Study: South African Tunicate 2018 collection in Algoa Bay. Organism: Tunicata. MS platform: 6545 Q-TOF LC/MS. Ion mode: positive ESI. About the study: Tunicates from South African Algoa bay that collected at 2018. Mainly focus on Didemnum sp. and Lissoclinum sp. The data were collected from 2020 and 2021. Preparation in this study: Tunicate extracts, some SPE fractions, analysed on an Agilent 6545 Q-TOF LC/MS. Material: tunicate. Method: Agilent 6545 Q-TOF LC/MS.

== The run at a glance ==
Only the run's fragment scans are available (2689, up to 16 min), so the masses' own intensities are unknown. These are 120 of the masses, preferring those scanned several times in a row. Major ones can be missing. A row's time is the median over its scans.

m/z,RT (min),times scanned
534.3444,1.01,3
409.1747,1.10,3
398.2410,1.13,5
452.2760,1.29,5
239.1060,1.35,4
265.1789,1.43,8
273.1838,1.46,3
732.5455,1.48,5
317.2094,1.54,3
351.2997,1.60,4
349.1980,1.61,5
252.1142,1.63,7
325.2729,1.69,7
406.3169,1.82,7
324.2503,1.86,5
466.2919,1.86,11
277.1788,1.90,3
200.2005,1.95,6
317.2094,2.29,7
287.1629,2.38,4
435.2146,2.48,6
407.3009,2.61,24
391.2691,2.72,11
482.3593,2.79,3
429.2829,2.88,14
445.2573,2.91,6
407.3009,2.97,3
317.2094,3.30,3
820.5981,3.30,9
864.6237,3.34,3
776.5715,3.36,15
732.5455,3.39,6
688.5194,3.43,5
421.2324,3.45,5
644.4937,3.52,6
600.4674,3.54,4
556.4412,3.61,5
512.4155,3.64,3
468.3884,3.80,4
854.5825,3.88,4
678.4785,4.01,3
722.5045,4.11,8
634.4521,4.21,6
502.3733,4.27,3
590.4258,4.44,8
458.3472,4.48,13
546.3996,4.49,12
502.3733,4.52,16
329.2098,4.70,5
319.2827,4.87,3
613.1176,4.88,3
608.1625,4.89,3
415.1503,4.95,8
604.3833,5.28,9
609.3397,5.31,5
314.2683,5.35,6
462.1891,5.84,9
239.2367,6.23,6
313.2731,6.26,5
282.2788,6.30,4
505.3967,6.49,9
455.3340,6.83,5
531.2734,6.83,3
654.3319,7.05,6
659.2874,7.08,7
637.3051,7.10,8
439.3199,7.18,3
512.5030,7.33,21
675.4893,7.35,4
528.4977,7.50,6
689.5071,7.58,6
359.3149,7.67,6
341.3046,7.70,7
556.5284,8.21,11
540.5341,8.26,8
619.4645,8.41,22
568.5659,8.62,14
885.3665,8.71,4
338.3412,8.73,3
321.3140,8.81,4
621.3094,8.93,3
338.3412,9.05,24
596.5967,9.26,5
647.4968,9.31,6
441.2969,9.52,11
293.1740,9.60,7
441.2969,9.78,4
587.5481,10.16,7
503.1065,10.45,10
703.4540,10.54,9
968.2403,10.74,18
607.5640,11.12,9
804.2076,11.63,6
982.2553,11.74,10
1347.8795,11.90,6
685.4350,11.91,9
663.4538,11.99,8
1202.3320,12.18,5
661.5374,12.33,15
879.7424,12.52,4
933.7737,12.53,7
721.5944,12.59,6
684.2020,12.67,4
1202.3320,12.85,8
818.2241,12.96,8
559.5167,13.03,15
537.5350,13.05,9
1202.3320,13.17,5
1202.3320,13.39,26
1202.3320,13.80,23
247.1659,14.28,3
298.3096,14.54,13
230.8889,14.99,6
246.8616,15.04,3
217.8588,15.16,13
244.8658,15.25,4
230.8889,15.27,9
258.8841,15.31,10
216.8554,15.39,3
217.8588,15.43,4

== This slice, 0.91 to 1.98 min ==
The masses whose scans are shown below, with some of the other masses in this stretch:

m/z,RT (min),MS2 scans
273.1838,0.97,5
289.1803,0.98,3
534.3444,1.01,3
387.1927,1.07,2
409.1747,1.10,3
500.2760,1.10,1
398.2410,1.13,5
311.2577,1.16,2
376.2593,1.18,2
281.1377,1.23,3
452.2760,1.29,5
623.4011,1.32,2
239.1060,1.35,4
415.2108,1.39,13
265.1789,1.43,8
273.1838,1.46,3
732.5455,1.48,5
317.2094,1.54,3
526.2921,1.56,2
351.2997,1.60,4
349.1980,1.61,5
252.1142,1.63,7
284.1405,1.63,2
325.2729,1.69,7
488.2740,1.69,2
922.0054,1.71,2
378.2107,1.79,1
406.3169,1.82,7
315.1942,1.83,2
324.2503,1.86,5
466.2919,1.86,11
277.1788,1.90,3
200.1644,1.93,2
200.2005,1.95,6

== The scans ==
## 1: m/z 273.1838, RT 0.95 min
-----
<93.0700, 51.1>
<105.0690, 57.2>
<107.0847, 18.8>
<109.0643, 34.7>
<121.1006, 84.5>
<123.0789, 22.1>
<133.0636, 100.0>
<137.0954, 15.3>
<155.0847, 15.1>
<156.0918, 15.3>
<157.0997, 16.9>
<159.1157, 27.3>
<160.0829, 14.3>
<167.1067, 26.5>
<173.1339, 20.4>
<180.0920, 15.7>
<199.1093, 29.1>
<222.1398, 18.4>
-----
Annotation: By mass alone: 167.1067 C10H15O2+, 159.1157 C12H15+, 157.0997 C12H13+, 155.0847 C12H11+, 121.1006 C9H13+, 107.0847 C8H11+, 105.0690 C8H9+, 93.0700 C7H9+. No confident formula. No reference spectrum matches.

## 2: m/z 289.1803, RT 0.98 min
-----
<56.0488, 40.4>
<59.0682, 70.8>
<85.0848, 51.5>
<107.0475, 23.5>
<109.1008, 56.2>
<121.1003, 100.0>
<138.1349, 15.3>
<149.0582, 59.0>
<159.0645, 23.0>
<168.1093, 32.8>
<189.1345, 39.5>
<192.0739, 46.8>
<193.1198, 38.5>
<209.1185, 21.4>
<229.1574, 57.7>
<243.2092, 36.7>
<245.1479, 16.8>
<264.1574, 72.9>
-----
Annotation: Best ion formula, uncertain: C18H25O3+. Much of the strong signal is not assigned to this ion.

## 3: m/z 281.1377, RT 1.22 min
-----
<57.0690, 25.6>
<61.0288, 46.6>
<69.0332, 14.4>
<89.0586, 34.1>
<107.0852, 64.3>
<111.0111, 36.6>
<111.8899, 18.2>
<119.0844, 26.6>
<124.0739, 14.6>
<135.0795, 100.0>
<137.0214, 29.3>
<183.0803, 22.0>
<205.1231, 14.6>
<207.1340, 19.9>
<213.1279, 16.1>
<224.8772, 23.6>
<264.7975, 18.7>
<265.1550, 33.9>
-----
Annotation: The ion is C15H21O5+.
Peak formulas, by exact mass:
- 183.0803 = C13H11O+
- 135.0795 = C9H11O+ loss of C6H10O4
- 119.0844 = C9H11+ loss of C6H10O5
- 107.0852 = C8H11+ loss of C7H10O5
- 89.0586 = C4H9O2+ loss of C11H12O3
- 69.0332 = C4H5O+
- 61.0288 = C2H5O2+
- 57.0690 = C4H9+

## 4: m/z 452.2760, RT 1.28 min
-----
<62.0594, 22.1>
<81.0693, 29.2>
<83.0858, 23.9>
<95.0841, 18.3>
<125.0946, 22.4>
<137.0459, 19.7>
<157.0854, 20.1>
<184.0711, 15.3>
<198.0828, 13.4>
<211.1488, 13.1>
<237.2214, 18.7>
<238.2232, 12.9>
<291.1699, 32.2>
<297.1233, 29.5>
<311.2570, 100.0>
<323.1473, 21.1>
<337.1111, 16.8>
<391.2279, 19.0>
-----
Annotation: The ion is C21H43NO7P+. Likely class: Glycerophospholipids.
Peak formulas, by exact mass:
- 311.2570 = C19H35O3+ loss of C2H8NO4P
- 291.1699 = C14H28O4P+ loss of C7H15NO3
- 237.2214 = C16H29O+
- 157.0854 = C8H13O3+
- 137.0459 = C7H7NO2+•
- 83.0858 = C6H11+
- 81.0693 = C6H9+
- 62.0594 = C2H8NO+

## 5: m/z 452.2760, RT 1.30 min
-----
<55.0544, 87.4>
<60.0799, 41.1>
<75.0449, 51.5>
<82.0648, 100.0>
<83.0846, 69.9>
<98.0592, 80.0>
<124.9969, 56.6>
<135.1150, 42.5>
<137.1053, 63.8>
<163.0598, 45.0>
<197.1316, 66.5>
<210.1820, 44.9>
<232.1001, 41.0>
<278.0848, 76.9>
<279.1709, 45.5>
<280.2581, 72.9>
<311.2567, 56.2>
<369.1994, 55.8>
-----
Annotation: LPE 16:1, C21H42NO7P, [M+H]+; lysophosphatidylethanolamine by its class-specific fragments.
Peak formulas, by exact mass:
- 311.2567 = C19H35O3+ loss of C2H8NO4P
- 279.1709 = C13H28O4P+ loss of C8H15NO3
- 197.1316 = C15H17+
- 98.0592 = C5H8NO+
- 83.0846 = C6H11+
- 82.0648 = C5H8N+
- 55.0544 = C4H7+

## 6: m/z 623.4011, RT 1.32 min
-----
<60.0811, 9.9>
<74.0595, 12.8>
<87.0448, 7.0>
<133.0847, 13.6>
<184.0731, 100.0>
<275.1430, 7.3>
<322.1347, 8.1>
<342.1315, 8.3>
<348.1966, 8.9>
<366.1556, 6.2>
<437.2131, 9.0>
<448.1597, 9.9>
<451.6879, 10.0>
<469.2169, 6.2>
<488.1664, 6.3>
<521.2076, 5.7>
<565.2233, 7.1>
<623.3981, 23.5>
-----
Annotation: Probably PC 22:2;O, C30H56NO9P, as [M+NH4]+. This scan alone may not settle the call.
Peak formulas, by exact mass:
- 623.3981 = C30H60N2O9P+ (precursor)
- 275.1430 = C20H19O+
- 184.0731 = C5H15NO4P+
- 133.0847 = C6H13O3+
- 74.0595 = C3H8NO+
- 60.0811 = C3H10N+

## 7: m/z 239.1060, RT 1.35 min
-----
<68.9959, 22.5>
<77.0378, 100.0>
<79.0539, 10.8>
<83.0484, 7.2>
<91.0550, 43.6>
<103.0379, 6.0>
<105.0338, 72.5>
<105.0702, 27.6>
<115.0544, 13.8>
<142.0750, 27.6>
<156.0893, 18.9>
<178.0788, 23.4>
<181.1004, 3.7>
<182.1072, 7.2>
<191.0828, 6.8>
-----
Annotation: The ion is C16H15O2+.
Peak formulas, by exact mass:
- 115.0544 = C9H7+ loss of C7H8O2
- 105.0702 = C8H9+ loss of C8H6O2
- 105.0338 = C7H5O+ loss of C9H10O
- 83.0484 = C5H7O+ loss of C11H8O
- 79.0539 = C6H7+ loss of C10H8O2
- 77.0378 = C6H5+ loss of C10H10O2
- 68.9959 = C3HO2+ loss of C13H14

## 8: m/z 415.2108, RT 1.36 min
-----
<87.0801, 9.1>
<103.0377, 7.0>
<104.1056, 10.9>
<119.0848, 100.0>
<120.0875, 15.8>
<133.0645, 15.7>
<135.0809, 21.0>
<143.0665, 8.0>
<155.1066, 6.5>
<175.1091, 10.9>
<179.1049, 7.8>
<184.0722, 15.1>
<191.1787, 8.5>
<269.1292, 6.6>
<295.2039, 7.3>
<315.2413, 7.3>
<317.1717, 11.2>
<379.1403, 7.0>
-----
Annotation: Likely formula C24H30O6 ([M+H]+, ion C24H31O6+).
Peak formulas, by exact mass:
- 295.2039 = C21H27O+ loss of C3H4O5
- 191.1787 = C14H23+
- 155.1066 = C9H15O2+
- 133.0645 = C9H9O+
- 119.0848 = C9H11+
- 103.0377 = C4H7O3+
- 87.0801 = C5H11O+

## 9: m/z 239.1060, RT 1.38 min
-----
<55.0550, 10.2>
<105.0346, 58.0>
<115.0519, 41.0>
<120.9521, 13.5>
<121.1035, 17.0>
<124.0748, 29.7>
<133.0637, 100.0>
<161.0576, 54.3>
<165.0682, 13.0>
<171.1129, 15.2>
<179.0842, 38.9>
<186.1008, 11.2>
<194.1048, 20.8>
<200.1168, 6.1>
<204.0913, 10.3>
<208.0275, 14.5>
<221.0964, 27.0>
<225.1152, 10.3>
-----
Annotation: Likely formula C16H14O2 ([M+H]+, ion C16H15O2+). Much of the strong signal is not assigned to this ion.

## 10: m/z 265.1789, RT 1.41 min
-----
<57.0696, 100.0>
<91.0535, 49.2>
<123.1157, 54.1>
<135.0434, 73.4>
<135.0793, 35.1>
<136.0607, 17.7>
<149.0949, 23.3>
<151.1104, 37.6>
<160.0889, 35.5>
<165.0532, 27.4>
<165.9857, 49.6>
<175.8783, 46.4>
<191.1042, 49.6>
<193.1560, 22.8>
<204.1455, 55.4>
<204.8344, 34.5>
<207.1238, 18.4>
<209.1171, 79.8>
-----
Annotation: By mass alone: 123.1157 C9H15+, 91.0535 C7H7+, 57.0696 C4H9+. Possible markers: 91.0535 (benzyl or tropylium). Ranked ion formulas (unconfirmed): C16H25O3+ 0.40. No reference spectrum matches.

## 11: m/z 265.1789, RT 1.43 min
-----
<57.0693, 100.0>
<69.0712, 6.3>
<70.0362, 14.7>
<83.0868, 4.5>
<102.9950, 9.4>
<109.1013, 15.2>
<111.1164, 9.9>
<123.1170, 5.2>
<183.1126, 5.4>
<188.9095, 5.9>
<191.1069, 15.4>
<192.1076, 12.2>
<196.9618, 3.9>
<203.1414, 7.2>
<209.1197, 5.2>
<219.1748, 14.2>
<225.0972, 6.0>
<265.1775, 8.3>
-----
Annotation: Likely formula C16H24O3 ([M+H]+, ion C16H25O3+).
Peak formulas, by exact mass:
- 265.1775 = C16H25O3+ (precursor)
- 219.1748 = C15H23O+ loss of CH2O2
- 203.1414 = C14H19O+ loss of C2H6O2
- 191.1069 = C12H15O2+ loss of C4H10O
- 123.1170 = C9H15+ loss of C7H10O3
- 111.1164 = C8H15+ loss of C8H10O3
- 109.1013 = C8H13+ loss of C8H12O3
- 57.0693 = C4H9+
Possible structures for C16H24O3 [M+H]+ (probability):
- 2-(3,5-ditert-butyl-4-hydroxyphenyl)acetic acid, CC(C)(C)c1cc(CC(=O)O)cc(C(C)(C)C)c1O, p=16%
- 1-(3,5-ditert-butyl-4-hydroxyphenyl)-2-hydroxyethanone, CC(C)(C)c1cc(C(=O)CO)cc(C(C)(C)C)c1O (in silico), p=3%
- other, p=81%

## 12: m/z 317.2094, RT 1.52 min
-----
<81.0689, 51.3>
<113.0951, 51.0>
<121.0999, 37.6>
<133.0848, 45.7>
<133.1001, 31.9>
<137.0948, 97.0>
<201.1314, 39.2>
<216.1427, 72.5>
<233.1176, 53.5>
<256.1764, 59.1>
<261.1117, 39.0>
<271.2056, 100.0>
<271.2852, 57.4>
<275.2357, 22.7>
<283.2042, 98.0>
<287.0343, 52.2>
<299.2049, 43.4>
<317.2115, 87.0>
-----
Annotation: The ion is C20H29O3+. This scan alone may not settle the call.

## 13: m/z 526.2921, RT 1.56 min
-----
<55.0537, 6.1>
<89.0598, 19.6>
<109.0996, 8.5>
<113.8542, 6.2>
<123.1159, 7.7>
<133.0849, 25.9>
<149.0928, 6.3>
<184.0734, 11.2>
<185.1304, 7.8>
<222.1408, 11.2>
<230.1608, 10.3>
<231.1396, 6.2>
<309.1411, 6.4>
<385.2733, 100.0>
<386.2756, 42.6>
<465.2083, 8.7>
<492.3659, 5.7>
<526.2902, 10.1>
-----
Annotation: The ion is C27H45NO7P+. Likely class: Glycerophospholipids.
Peak formulas, by exact mass:
- 526.2902 = C27H45NO7P+ (precursor)
- 385.2733 = C25H37O3+ loss of C2H8NO4P
- 184.0734 = C5H15NO4P+
- 123.1159 = C9H15+
- 55.0537 = C4H7+

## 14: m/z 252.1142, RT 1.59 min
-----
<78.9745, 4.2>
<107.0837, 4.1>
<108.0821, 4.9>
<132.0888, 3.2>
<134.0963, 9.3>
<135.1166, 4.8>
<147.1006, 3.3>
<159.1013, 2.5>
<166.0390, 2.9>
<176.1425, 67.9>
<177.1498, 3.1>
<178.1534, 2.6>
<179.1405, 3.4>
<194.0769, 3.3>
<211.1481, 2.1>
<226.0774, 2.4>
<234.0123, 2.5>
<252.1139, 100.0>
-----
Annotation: The ion is C14H19ClNO+. May be an in-source fragment.
Peak formulas, by exact mass:
- 252.1139 = C14H19ClNO+ (precursor)
- 176.1425 = C12H18N+ loss of C2HClO
- 135.1166 = C10H15+ loss of C4H4ClNO
- 134.0963 = C9H12N+ loss of C5H7ClO

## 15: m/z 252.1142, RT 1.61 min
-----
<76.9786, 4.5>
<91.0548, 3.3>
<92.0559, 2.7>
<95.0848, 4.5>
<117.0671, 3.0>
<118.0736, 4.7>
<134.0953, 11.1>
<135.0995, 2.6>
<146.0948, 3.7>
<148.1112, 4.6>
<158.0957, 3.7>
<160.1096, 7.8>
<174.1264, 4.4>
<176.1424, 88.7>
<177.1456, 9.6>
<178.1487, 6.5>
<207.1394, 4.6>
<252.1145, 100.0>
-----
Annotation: The ion is C14H19ClNO+. May be an in-source fragment.
Peak formulas, by exact mass:
- 252.1145 = C14H19ClNO+ (precursor)
- 176.1424 = C12H18N+ loss of C2HClO
- 174.1264 = C12H16N+ loss of C2H3ClO
- 158.0957 = C11H12N+ loss of C3H7ClO
- 148.1112 = C10H14N+ loss of C4H5ClO
- 134.0953 = C9H12N+ loss of C5H7ClO
- 95.0848 = C7H11+ loss of C7H8ClNO
- 76.9786 = C2H2ClO+ loss of C12H17N

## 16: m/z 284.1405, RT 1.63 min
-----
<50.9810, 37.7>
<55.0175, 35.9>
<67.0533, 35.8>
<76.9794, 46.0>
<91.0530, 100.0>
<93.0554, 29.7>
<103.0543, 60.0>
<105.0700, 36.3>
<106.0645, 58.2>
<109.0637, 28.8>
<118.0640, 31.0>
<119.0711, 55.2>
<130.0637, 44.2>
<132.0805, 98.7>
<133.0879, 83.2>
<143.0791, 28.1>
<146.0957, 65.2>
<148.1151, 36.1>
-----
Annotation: C15H22ClNO2, [M+H]+: Metolachlor or an isomer (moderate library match). CCc1cccc(C)c1N(C(=O)CCl)C(C)COC. Compound class: Benzenoids > Benzene and substituted derivatives.
Peak formulas, by exact mass:
- 146.0957 = C10H12N+ loss of C5H11ClO2
- 132.0805 = C9H10N+ loss of C6H13ClO2
- 130.0637 = C9H8N+
- 118.0640 = C8H8N+ loss of C7H15ClO2
- 109.0637 = C7H9O+ loss of C8H14ClNO
- 106.0645 = C7H8N+ loss of C8H15ClO2
- 105.0700 = C8H9+ loss of C7H14ClNO2
- 103.0543 = C8H7+ loss of C7H16ClNO2
- 91.0530 = C7H7+ loss of C8H16ClNO2
- 76.9794 = C2H2ClO+

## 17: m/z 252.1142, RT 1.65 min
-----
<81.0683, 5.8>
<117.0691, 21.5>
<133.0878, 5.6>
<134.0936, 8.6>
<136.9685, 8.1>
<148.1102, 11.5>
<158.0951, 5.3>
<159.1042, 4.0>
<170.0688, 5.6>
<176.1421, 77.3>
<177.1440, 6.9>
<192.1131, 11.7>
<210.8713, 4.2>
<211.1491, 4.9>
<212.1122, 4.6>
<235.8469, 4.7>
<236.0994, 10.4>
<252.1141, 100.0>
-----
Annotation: The ion is C14H19ClNO+. May be an in-source fragment.
Peak formulas, by exact mass:
- 252.1141 = C14H19ClNO+ (precursor)
- 176.1421 = C12H18N+ loss of C2HClO
- 158.0951 = C11H12N+ loss of C3H7ClO
- 117.0691 = C9H9+ loss of C5H10ClNO

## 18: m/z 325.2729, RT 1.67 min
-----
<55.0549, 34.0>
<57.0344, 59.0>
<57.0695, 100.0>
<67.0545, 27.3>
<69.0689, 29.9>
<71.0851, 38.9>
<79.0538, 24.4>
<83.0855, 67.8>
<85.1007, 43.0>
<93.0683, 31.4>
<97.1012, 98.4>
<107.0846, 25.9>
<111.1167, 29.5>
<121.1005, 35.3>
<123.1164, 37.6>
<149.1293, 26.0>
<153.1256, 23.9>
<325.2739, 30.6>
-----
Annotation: Best ion formula, uncertain: C20H37O3+.
Peak formulas, by exact mass:
- 325.2739 = C20H37O3+ (precursor)
- 123.1164 = C9H15+
- 121.1005 = C9H13+
- 111.1167 = C8H15+
- 107.0846 = C8H11+
- 97.1012 = C7H13+
- 85.1007 = C6H13+
- 83.0855 = C6H11+
- 79.0538 = C6H7+
- 71.0851 = C5H11+
- 69.0689 = C5H9+
- 67.0545 = C5H7+
- 57.0695 = C4H9+
- 55.0549 = C4H7+

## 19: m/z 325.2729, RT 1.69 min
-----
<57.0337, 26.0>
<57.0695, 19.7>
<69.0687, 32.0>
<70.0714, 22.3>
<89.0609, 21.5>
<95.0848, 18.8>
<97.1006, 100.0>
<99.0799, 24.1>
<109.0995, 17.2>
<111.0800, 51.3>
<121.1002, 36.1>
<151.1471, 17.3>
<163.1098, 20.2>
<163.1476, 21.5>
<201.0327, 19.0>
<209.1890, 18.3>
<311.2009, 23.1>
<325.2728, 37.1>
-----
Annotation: The ion is C20H37O3+.
Peak formulas, by exact mass:
- 325.2728 = C20H37O3+ (precursor)
- 209.1890 = C14H25O+ loss of C6H12O2
- 163.1476 = C12H19+ loss of C8H18O3
- 151.1471 = C11H19+ loss of C9H18O3
- 121.1002 = C9H13+
- 111.0800 = C7H11O+
- 99.0799 = C6H11O+
- 97.1006 = C7H13+
- 95.0848 = C7H11+
- 69.0687 = C5H9+
- 57.0695 = C4H9+
- 57.0337 = C3H5O+

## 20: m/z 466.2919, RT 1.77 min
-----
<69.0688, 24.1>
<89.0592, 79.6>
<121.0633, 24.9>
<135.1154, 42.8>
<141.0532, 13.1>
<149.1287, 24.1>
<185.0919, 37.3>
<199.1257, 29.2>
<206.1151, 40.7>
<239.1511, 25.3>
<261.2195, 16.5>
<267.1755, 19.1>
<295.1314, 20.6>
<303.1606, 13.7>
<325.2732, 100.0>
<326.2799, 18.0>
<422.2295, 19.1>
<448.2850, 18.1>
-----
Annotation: LPE 17:1, C22H44NO7P, [M+H]+; lysophosphatidylethanolamine by its class-specific fragments. Double-bond position and branching are not determined.
Peak formulas, by exact mass:
- 422.2295 = C19H37NO7P+ loss of C3H8
- 325.2732 = C20H37O3+ loss of C2H8NO4P
- 239.1511 = C13H21NO3+•
- 141.0532 = C7H9O3+
- 135.1154 = C10H15+
- 89.0592 = C4H9O2+
- 69.0688 = C5H9+

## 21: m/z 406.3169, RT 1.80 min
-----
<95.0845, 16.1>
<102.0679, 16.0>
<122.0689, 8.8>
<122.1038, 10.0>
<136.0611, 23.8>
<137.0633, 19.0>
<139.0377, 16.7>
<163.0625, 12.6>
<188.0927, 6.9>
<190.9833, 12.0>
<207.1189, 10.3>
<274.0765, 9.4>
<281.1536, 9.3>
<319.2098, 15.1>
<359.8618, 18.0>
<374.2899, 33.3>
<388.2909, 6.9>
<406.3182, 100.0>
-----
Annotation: Mass differences fit CH4O to 374.2899. By mass alone: 95.0845 C7H11+. No confident formula. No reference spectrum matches.

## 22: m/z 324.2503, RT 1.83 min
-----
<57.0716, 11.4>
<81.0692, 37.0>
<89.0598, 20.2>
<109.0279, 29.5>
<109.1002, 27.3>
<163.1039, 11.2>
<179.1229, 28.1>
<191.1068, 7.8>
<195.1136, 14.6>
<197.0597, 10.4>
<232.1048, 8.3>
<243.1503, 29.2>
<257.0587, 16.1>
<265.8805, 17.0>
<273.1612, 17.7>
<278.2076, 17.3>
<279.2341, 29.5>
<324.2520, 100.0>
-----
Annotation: Mass differences fit C2H6O to 278.2076. By mass alone: 109.1002 C8H13+, 89.0598 C4H9O2+, 81.0692 C6H9+. Possible markers: 89.0598 (polyethylene glycol unit). No confident formula. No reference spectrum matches.

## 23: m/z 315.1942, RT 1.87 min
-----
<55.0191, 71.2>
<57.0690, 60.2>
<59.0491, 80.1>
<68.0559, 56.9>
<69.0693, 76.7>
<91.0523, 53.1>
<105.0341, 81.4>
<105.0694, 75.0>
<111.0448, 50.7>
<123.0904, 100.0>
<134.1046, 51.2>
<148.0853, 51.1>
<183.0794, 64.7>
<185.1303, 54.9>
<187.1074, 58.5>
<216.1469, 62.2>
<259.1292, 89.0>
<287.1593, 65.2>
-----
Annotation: Best ion formula, uncertain: C20H27O3+. This scan alone may not settle the call. Much of the strong signal is not assigned to this ion.

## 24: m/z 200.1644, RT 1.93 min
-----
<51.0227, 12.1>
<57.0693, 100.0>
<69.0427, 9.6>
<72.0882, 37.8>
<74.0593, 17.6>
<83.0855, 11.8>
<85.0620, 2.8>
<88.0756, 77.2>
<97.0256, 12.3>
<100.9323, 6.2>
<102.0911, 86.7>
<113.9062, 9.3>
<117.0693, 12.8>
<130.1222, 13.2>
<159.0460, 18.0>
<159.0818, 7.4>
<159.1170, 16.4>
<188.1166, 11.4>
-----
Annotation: Likely formula C11H21NO2 ([M+H]+, ion C11H22NO2+).
Peak formulas, by exact mass:
- 130.1222 = C7H16NO+ loss of C4H6O
- 102.0911 = C5H12NO+ loss of C6H10O
- 88.0756 = C4H10NO+ loss of C7H12O
- 83.0855 = C6H11+ loss of C5H11NO2
- 74.0593 = C3H8NO+ loss of C8H14O
- 57.0693 = C4H9+ loss of C7H13NO2
- 51.0227 = C4H3+

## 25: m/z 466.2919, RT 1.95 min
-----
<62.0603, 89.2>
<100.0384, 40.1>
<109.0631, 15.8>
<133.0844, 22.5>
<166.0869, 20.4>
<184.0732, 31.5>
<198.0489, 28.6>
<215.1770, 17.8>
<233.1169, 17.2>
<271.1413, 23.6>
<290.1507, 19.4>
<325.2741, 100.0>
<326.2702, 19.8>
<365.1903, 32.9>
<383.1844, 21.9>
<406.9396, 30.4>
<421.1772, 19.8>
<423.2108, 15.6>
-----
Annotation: The ion is C22H45NO7P+. Likely class: Glycerophospholipids.
Peak formulas, by exact mass:
- 325.2741 = C20H37O3+ loss of C2H8NO4P
- 290.1507 = C13H25NO4P+ loss of C9H20O3
- 233.1169 = C14H17O3+
- 184.0732 = C5H15NO4P+
- 100.0384 = C4H6NO2+
- 62.0603 = C2H8NO+

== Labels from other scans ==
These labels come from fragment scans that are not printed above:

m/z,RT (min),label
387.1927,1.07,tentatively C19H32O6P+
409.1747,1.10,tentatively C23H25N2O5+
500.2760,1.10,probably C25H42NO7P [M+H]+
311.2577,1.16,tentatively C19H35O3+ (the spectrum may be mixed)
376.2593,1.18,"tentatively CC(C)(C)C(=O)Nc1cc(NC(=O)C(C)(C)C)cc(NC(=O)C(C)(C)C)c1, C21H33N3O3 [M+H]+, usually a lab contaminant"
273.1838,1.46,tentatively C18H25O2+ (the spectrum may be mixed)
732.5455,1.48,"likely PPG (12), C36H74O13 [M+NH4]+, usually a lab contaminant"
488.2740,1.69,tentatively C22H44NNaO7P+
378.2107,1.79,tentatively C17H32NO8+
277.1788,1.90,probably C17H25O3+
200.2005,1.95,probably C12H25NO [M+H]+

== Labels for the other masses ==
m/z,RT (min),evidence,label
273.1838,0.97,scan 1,unlabelled
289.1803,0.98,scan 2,tentatively C18H25O3+ (the spectrum may be mixed)
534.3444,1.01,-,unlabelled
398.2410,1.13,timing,"probably [M+Na]+ of the molecule that gives 376.2593 (C21H33N3O3), usually a lab contaminant"
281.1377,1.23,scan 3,C15H21O5+
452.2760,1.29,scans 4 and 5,"LPE 16:1, C21H42NO7P [M+H]+"
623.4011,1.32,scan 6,"likely PC 22:2;O, C30H56NO9P [M+NH4]+"
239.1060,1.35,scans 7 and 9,probably C16H14O2 [M+H]+ (the spectrum may be mixed)
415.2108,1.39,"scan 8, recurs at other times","probably C24H30O6 [M+H]+ (perhaps background, or a peak's tail)"
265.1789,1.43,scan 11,probably C16H24O3 [M+H]+
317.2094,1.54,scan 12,probably C20H29O3+
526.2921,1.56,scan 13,C27H45NO7P+
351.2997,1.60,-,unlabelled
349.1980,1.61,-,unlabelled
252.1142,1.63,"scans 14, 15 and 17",probably C14H19ClNO+
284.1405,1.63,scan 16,"tentatively Metolachlor or an isomer, C15H22ClNO2 [M+H]+"
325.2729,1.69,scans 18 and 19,tentatively C20H37O3+
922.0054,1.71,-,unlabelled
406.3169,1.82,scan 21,unlabelled
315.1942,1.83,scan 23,tentatively C20H27O3+ (the spectrum may be mixed)
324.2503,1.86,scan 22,unlabelled
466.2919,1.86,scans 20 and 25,"LPE 17:1, C22H44NO7P [M+H]+"
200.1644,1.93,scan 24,probably C11H21NO2 [M+H]+

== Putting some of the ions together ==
- At 1.18 min, 2 masses probably come from one molecule, tentatively CC(C)(C)C(=O)Nc1cc(NC(=O)C(C)(C)C)cc(NC(=O)C(C)(C)C)c1 (C21H33N3O3), usually a lab contaminant: 376.2593 [M+H]+ and 398.2410 [M+Na]+.